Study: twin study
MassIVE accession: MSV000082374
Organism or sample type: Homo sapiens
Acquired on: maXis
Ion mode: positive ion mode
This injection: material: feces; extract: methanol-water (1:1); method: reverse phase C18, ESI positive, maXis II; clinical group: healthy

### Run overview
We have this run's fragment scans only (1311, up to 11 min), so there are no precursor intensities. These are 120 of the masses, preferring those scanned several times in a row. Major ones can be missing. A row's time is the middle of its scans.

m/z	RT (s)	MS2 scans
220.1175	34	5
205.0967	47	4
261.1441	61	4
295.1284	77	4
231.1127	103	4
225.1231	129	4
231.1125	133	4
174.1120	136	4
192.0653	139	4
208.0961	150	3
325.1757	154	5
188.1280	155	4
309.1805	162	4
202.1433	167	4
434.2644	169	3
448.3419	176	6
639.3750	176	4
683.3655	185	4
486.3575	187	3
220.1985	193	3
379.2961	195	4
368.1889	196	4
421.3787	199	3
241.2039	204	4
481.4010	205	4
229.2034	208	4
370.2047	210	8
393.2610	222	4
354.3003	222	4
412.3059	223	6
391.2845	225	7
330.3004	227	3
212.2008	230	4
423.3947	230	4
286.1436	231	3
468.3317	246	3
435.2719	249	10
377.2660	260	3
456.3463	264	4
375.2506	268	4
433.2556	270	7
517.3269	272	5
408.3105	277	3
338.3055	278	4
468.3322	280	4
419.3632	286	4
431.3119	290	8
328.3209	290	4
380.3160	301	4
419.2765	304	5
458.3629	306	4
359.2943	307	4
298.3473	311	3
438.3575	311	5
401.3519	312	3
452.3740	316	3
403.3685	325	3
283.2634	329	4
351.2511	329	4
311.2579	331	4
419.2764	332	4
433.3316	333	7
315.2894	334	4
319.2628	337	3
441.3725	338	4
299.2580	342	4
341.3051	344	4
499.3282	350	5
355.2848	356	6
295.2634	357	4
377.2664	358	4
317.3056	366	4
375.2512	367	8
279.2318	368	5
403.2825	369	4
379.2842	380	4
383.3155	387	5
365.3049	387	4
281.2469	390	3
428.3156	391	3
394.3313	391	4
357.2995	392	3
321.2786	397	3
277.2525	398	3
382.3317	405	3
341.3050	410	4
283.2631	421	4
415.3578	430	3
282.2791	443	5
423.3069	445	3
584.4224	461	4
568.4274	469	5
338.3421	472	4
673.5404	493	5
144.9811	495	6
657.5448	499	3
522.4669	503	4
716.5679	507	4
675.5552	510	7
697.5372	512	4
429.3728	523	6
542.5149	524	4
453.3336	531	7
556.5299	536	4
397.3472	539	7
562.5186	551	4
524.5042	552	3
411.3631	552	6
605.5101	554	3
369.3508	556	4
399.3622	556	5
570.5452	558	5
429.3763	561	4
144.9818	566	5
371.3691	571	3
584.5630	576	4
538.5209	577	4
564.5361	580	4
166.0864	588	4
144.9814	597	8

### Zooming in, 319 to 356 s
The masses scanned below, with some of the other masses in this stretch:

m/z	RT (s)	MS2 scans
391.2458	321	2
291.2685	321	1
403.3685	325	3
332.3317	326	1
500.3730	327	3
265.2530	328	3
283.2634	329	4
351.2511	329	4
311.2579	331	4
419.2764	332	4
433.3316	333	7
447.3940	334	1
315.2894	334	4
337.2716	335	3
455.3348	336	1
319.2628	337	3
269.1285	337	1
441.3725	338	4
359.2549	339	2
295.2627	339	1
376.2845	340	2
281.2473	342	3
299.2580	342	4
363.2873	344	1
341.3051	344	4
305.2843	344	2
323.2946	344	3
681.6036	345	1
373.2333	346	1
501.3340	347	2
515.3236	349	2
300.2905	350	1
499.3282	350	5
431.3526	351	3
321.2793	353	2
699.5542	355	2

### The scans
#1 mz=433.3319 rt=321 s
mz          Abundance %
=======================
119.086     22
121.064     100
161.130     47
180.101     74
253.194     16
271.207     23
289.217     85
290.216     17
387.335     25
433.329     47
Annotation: Composition C27H45O4+; not identified further. A better scan would help confirm this.

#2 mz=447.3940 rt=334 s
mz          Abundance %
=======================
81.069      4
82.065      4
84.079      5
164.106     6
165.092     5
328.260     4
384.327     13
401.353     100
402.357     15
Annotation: Ranked ion formulas (unconfirmed): C28H51N2O2+ 0.54. If right, neutral C28H50N2O2, [M+H]+. Under C28H51N2O2+: assigned ions: 401.353 C26H45N2O+, 164.106 C10H14NO+, 84.079 C5H10N+, 82.065 C5H8N+, 81.069 C6H9+.

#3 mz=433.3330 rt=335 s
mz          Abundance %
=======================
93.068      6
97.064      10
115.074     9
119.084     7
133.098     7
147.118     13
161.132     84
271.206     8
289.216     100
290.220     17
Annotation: [M+H]+ of C27H44O4; probably Chlorogenin, CC1CCC2(OC1)OC1CC3C4CC(O)C5CC(O)CCC5(C)C4CCC3(C)C1C2C or a near isomer. Class: Prenol lipids.
Peak formulas, by exact mass: m/z 289.216 C19H29O2+ | m/z 271.206 C19H27O+ | m/z 161.132 C12H17+ | m/z 119.084 C9H11+ | m/z 115.074 C6H11O2+ | m/z 97.064 C6H9O+ | m/z 93.068 C7H9+

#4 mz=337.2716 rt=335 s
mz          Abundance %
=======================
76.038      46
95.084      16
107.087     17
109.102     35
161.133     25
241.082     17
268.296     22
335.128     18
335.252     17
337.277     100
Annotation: By mass alone: 109.102 C8H13+.

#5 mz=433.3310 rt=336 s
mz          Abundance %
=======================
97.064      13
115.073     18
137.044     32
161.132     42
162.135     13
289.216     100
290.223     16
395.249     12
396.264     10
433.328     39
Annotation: Likely formula C27H44O4 ([M+H]+, ion C27H45O4+).
Peak formulas, by exact mass: m/z 433.328 precursor | m/z 290.223 C19H30O2+• | m/z 289.216 C19H29O2+ | m/z 161.132 C12H17+ | m/z 97.064 C6H9O+
Possible structures for C27H44O4 [M+H]+ (probability): Gitogenin, CC1CCC2(OC1)OC1CC3C4CCC5CC(O)C(O)CC5(C)C4CCC3(C)C1C2C: 0.34 | CC1CCC2(OC1)OC1CC3C4CC(O)C5CCC(O)CC5(C)C4CCC3(C)C1C2C: 0.05 | CC1CCC2(OC1)OC1CC3C4CCC5C(O)C(O)CCC5(C)C4CCC3(C)C1C2C: 0.04 | Chlorogenin, CC1CCC2(OC1)OC1CC3C4CC(O)C5CC(O)CCC5(C)C4CCC3(C)C1C2C: 0.04 | Digalogenin, CC1CCC2(OC1)OC1C(O)C3C4CCC5CC(O)CCC5(C)C4CCC3(C)C1C2C: 0.04 | not listed: 0.49

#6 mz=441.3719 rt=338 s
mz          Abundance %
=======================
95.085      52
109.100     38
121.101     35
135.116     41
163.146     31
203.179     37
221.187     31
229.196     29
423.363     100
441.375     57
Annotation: Ranked ion formulas (unconfirmed): C30H49O2+ 0.94. Under C30H49O2+: fragments: 423.363 C30H47O+, 203.179 C15H23+, 135.116 C10H15+, 121.101 C9H13+, 109.100 C8H13+, 95.085 C7H11+.

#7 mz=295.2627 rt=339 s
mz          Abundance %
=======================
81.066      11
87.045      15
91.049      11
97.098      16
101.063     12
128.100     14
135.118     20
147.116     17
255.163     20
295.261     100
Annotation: Tentative composition C19H35O2+.

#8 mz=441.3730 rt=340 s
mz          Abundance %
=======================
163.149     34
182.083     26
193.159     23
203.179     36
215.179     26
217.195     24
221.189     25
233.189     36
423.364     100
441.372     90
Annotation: Composition C30H49O2+; not identified further. Class: Prenol lipids.
Peak formulas, by exact mass: m/z 441.372 precursor | m/z 233.189 C16H25O+ | m/z 221.189 C15H25O+ | m/z 217.195 C16H25+ | m/z 215.179 C16H23+ | m/z 203.179 C15H23+ | m/z 193.159 C13H21O+ | m/z 163.149 C12H19+

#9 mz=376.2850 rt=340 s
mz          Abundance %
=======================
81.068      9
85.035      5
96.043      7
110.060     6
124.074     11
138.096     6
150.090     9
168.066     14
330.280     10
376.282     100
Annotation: Tentative composition C23H38NO3+.

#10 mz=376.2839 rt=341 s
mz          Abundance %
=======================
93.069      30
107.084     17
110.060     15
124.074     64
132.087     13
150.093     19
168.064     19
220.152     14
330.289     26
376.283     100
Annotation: Tentative composition C23H38NO3+.

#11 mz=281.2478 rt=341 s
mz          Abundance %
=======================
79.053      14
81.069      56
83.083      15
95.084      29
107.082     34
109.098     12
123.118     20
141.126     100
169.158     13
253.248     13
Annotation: Composition C18H33O2+; not identified further. A better scan would help confirm this.
Peak formulas, by exact mass: m/z 169.158 C11H21O+ | m/z 141.126 C9H17O+ | m/z 95.084 C7H11+ | m/z 81.069 C6H9+ | m/z 79.053 C6H7+

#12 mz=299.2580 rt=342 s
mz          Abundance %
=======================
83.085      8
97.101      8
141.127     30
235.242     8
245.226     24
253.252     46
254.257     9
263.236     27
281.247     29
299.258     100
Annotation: Composition C18H35O3+; not identified further. Class: Fatty Acyls.
Peak formulas, by exact mass: m/z 299.258 precursor | m/z 281.247 C18H33O2+ (loss of H2O) | m/z 263.236 C18H31O+ (loss of 2 H2O) | m/z 253.252 C17H33O+ (loss of CH2O2) | m/z 245.226 C18H29+ (loss of 3 H2O) | m/z 235.242 C17H31+ (loss of CH2O2 + H2O) | m/z 141.127 C9H17O+ | m/z 97.101 C7H13+ | m/z 83.085 C6H11+

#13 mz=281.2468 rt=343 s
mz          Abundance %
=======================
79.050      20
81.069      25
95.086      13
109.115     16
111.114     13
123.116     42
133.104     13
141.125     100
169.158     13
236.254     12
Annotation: Composition C18H33O2+; not identified further. Much of the strong signal is not assigned to this ion.

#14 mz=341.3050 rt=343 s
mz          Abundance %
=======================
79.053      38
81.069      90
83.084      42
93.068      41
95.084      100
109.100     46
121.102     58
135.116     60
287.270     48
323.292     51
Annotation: Composition C21H41O3+; not identified further.
Peak formulas, by exact mass: m/z 323.292 C21H39O2+ (loss of H2O) | m/z 135.116 C10H15+ | m/z 121.102 C9H13+ | m/z 109.100 C8H13+ | m/z 95.084 C7H11+ | m/z 81.069 C6H9+

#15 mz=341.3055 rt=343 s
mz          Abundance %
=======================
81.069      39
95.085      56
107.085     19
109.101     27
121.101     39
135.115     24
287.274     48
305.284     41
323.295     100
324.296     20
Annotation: Likely formula C21H40O3 ([M+H]+, ion C21H41O3+).
Peak formulas, by exact mass: m/z 305.284 C21H37O+ (loss of 2 H2O) | m/z 287.274 C21H35+ (loss of 3 H2O) | m/z 135.115 C10H15+ | m/z 121.101 C9H13+ | m/z 109.101 C8H13+ | m/z 107.085 C8H11+ | m/z 95.085 C7H11+ | m/z 81.069 C6H9+
Possible structures for C21H40O3 [M+H]+ (probability): henicosa-12,15-diene-1,2,4-triol, CCCCCC=CCC=CCCCCCCCC(O)CC(O)CO: 0.27 | henicosa-12,15-diene-1,2,3-triol, CCCCCC=CCC=CCCCCCCCCC(O)C(O)CO: 0.05 | not listed: 0.68

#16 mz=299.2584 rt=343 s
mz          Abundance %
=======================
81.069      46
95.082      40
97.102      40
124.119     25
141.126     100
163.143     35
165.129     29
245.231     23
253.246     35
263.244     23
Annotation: By mass alone: 97.102 C7H13+.

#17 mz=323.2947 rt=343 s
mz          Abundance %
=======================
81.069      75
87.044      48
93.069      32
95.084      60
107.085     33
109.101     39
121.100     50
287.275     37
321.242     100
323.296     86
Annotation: Comes out with scan 15, and together they fit one molecule, C21H40O3, as [M+H]+ there and [M+H-H2O]+ here. So this ion is probably C21H39O2+.
Peak formulas, by exact mass: m/z 323.296 precursor | m/z 121.100 C9H13+ | m/z 109.101 C8H13+ | m/z 107.085 C8H11+ | m/z 93.069 C7H9+ | m/z 87.044 C4H7O2+ | m/z 81.069 C6H9+

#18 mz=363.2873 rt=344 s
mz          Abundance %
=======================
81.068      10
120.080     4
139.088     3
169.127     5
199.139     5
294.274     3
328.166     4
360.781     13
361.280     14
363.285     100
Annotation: Elutes with scan 15, and together they fit one molecule, C21H40O3, as [M+H]+ there and [M+Na]+ here. Going by this scan only: Not annotated.

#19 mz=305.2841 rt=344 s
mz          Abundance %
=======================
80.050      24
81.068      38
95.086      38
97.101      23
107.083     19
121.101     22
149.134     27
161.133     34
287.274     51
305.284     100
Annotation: Tentative composition C21H37O+. May be an in-source fragment.

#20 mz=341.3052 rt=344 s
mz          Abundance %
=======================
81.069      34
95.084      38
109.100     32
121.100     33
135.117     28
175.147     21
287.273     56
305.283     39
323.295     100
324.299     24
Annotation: Likely formula C21H40O3 ([M+H]+, ion C21H41O3+).
Peak formulas, by exact mass: m/z 323.295 C21H39O2+ (loss of H2O) | m/z 305.283 C21H37O+ (loss of 2 H2O) | m/z 287.273 C21H35+ (loss of 3 H2O) | m/z 175.147 C13H19+ | m/z 135.117 C10H15+ | m/z 121.100 C9H13+ | m/z 109.100 C8H13+ | m/z 95.084 C7H11+ | m/z 81.069 C6H9+
Possible structures for C21H40O3 [M+H]+ (probability): henicosa-12,15-diene-1,2,4-triol, CCCCCC=CCC=CCCCCCCCC(O)CC(O)CO: 0.27 | henicosa-12,15-diene-1,2,3-triol, CCCCCC=CCC=CCCCCCCCCC(O)C(O)CO: 0.05 | not listed: 0.68

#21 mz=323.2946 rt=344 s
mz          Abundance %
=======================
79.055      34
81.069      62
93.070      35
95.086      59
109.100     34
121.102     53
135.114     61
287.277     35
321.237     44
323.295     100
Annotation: Comes out with scan 15, and together they fit one molecule, C21H40O3, as [M+H]+ there and [M+H-H2O]+ here. That would make the ion C21H39O2+.
Peak formulas, by exact mass: m/z 323.295 precursor | m/z 121.102 C9H13+ | m/z 109.100 C8H13+ | m/z 95.086 C7H11+ | m/z 93.070 C7H9+ | m/z 81.069 C6H9+

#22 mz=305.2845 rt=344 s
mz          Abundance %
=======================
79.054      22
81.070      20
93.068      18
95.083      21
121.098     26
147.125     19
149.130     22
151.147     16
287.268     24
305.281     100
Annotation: Composition C21H37O+; not identified further.

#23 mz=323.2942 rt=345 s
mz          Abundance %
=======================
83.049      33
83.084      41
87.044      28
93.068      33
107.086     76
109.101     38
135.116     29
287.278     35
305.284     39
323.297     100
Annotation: Elutes with scan 15, and together they fit one molecule, C21H40O3, as [M+H]+ there and [M+H-H2O]+ here. Without that clue: Mass differences fit H2O to 305.284. Ranked ion formulas (unconfirmed): C21H39O2+ 0.92. If right, neutral C21H38O2, [M+H]+. Under C21H39O2+: fragments: 305.284 C21H37O+, 135.116 C10H15+, 109.101 C8H13+, 107.086 C8H11+, 87.044 C4H7O2+, 83.084 C6H11+, 83.049 C5H7O+.

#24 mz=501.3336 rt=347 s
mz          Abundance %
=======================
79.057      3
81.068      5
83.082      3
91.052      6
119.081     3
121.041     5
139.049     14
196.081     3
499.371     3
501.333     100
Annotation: No annotation.

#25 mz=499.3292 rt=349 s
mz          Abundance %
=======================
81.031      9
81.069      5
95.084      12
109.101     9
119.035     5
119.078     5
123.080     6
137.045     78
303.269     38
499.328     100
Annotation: By mass alone: 123.080 C8H11O+, 109.101 C8H13+.

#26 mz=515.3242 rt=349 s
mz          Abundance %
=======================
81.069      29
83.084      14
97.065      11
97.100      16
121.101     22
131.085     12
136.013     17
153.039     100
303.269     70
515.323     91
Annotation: By mass alone: 131.085 C10H11+, 121.101 C9H13+, 97.100 C7H13+, 97.065 C6H9O+.

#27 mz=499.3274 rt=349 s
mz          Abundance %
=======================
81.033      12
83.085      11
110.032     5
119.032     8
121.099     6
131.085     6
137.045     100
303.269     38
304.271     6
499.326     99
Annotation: By mass alone: 131.085 C10H11+, 83.085 C6H11+.

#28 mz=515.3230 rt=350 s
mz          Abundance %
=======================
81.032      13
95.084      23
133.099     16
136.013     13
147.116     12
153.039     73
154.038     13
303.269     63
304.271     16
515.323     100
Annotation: By mass alone: 147.116 C11H15+.

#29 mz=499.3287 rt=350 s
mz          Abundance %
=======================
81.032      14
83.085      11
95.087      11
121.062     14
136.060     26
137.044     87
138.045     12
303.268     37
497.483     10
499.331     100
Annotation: By mass alone: 83.085 C6H11+.

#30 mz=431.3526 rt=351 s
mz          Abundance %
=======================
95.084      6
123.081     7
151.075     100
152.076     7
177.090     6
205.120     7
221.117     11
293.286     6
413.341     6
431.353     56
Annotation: Tentative composition C28H47O3+. A better scan would help confirm this.
Peak formulas, by exact mass: m/z 431.353 precursor | m/z 413.341 C28H45O2+ (loss of H2O) | m/z 221.117 C13H17O3+ | m/z 177.090 C11H13O2+ | m/z 151.075 C9H11O2+

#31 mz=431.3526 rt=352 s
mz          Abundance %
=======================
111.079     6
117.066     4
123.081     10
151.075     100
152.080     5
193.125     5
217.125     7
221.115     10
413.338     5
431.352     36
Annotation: Likely formula C28H46O3 ([M+H]+, ion C28H47O3+). Class: Prenol lipids.
Peak formulas, by exact mass: m/z 431.352 precursor | m/z 413.338 C28H45O2+ (loss of H2O) | m/z 221.115 C13H17O3+ | m/z 151.075 C9H11O2+ | m/z 123.081 C8H11O+ | m/z 111.079 C7H11O+
Possible structures for C28H46O3 [M+H]+ (probability): Cc1c(O)cc2c(c1C)OC(C)(C(=O)CCC(C)CCCC(C)CCCC(C)C)CC2 (in silico): 0.08 | Cc1c(O)cc2c(c1C)OC(C)(CCCC(C)CCCC(C)CCCC(C)C)CC2=O: 0.04 | not listed: 0.88

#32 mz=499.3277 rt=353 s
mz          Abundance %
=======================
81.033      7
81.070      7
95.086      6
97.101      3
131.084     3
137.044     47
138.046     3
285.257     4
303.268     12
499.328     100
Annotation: By mass alone: 97.101 C7H13+, 95.086 C7H11+, 81.070 C6H9+.

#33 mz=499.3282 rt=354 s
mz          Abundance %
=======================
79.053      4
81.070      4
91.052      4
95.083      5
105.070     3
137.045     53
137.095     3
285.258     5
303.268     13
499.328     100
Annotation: By mass alone: 105.070 C8H9+, 81.070 C6H9+.

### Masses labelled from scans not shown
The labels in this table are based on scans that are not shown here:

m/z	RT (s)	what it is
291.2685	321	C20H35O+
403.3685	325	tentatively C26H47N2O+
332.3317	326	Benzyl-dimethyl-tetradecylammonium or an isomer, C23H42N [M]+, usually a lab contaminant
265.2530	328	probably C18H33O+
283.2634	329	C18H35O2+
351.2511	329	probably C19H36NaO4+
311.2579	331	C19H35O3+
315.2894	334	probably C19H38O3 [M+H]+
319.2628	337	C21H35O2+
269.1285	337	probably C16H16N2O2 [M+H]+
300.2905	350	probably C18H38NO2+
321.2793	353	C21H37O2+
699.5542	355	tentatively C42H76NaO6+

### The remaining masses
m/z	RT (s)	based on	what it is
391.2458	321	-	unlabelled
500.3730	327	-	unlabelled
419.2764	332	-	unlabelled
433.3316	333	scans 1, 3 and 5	likely Chlorogenin or an isomer, C27H44O4 [M+H]+
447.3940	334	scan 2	unlabelled
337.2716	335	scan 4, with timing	probably [M+Na]+ of the molecule that gives 315.2894 (C19H38O3)
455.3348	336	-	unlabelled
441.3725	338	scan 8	C30H49O2+
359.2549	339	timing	probably [M+2Na-H]+ of the molecule that gives 315.2894 (C19H38O3)
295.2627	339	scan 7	tentatively C19H35O2+
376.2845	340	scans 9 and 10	tentatively C23H38NO3+
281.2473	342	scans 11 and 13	probably C18H33O2+
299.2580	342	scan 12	C18H35O3+
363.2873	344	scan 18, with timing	probably [M+Na]+ of the molecule that gives 341.3051 (C21H40O3)
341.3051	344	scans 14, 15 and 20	probably C21H40O3 [M+H]+
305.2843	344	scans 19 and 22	tentatively C21H37O+
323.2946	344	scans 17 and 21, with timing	probably [M+H-H2O]+ of the molecule that gives 341.3051 (C21H40O3)
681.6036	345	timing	probably [2M+H]+ of the molecule that gives 341.3051 (C21H40O3)
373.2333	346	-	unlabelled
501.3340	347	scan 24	unlabelled
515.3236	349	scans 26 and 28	unlabelled
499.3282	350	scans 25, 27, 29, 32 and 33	unlabelled
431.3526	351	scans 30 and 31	probably C28H46O3 [M+H]+

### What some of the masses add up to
- At 334 s, 3 masses probably come from one molecule, C19H38O3: 315.2894 [M+H]+, 337.2716 [M+Na]+ and 359.2549 [M+2Na-H]+.
- At 344 s, 4 masses probably come from one molecule, C21H40O3: 341.3051 [M+H]+, 363.2873 [M+Na]+, 323.2946 [M+H-H2O]+ and 681.6036 [2M+H]+.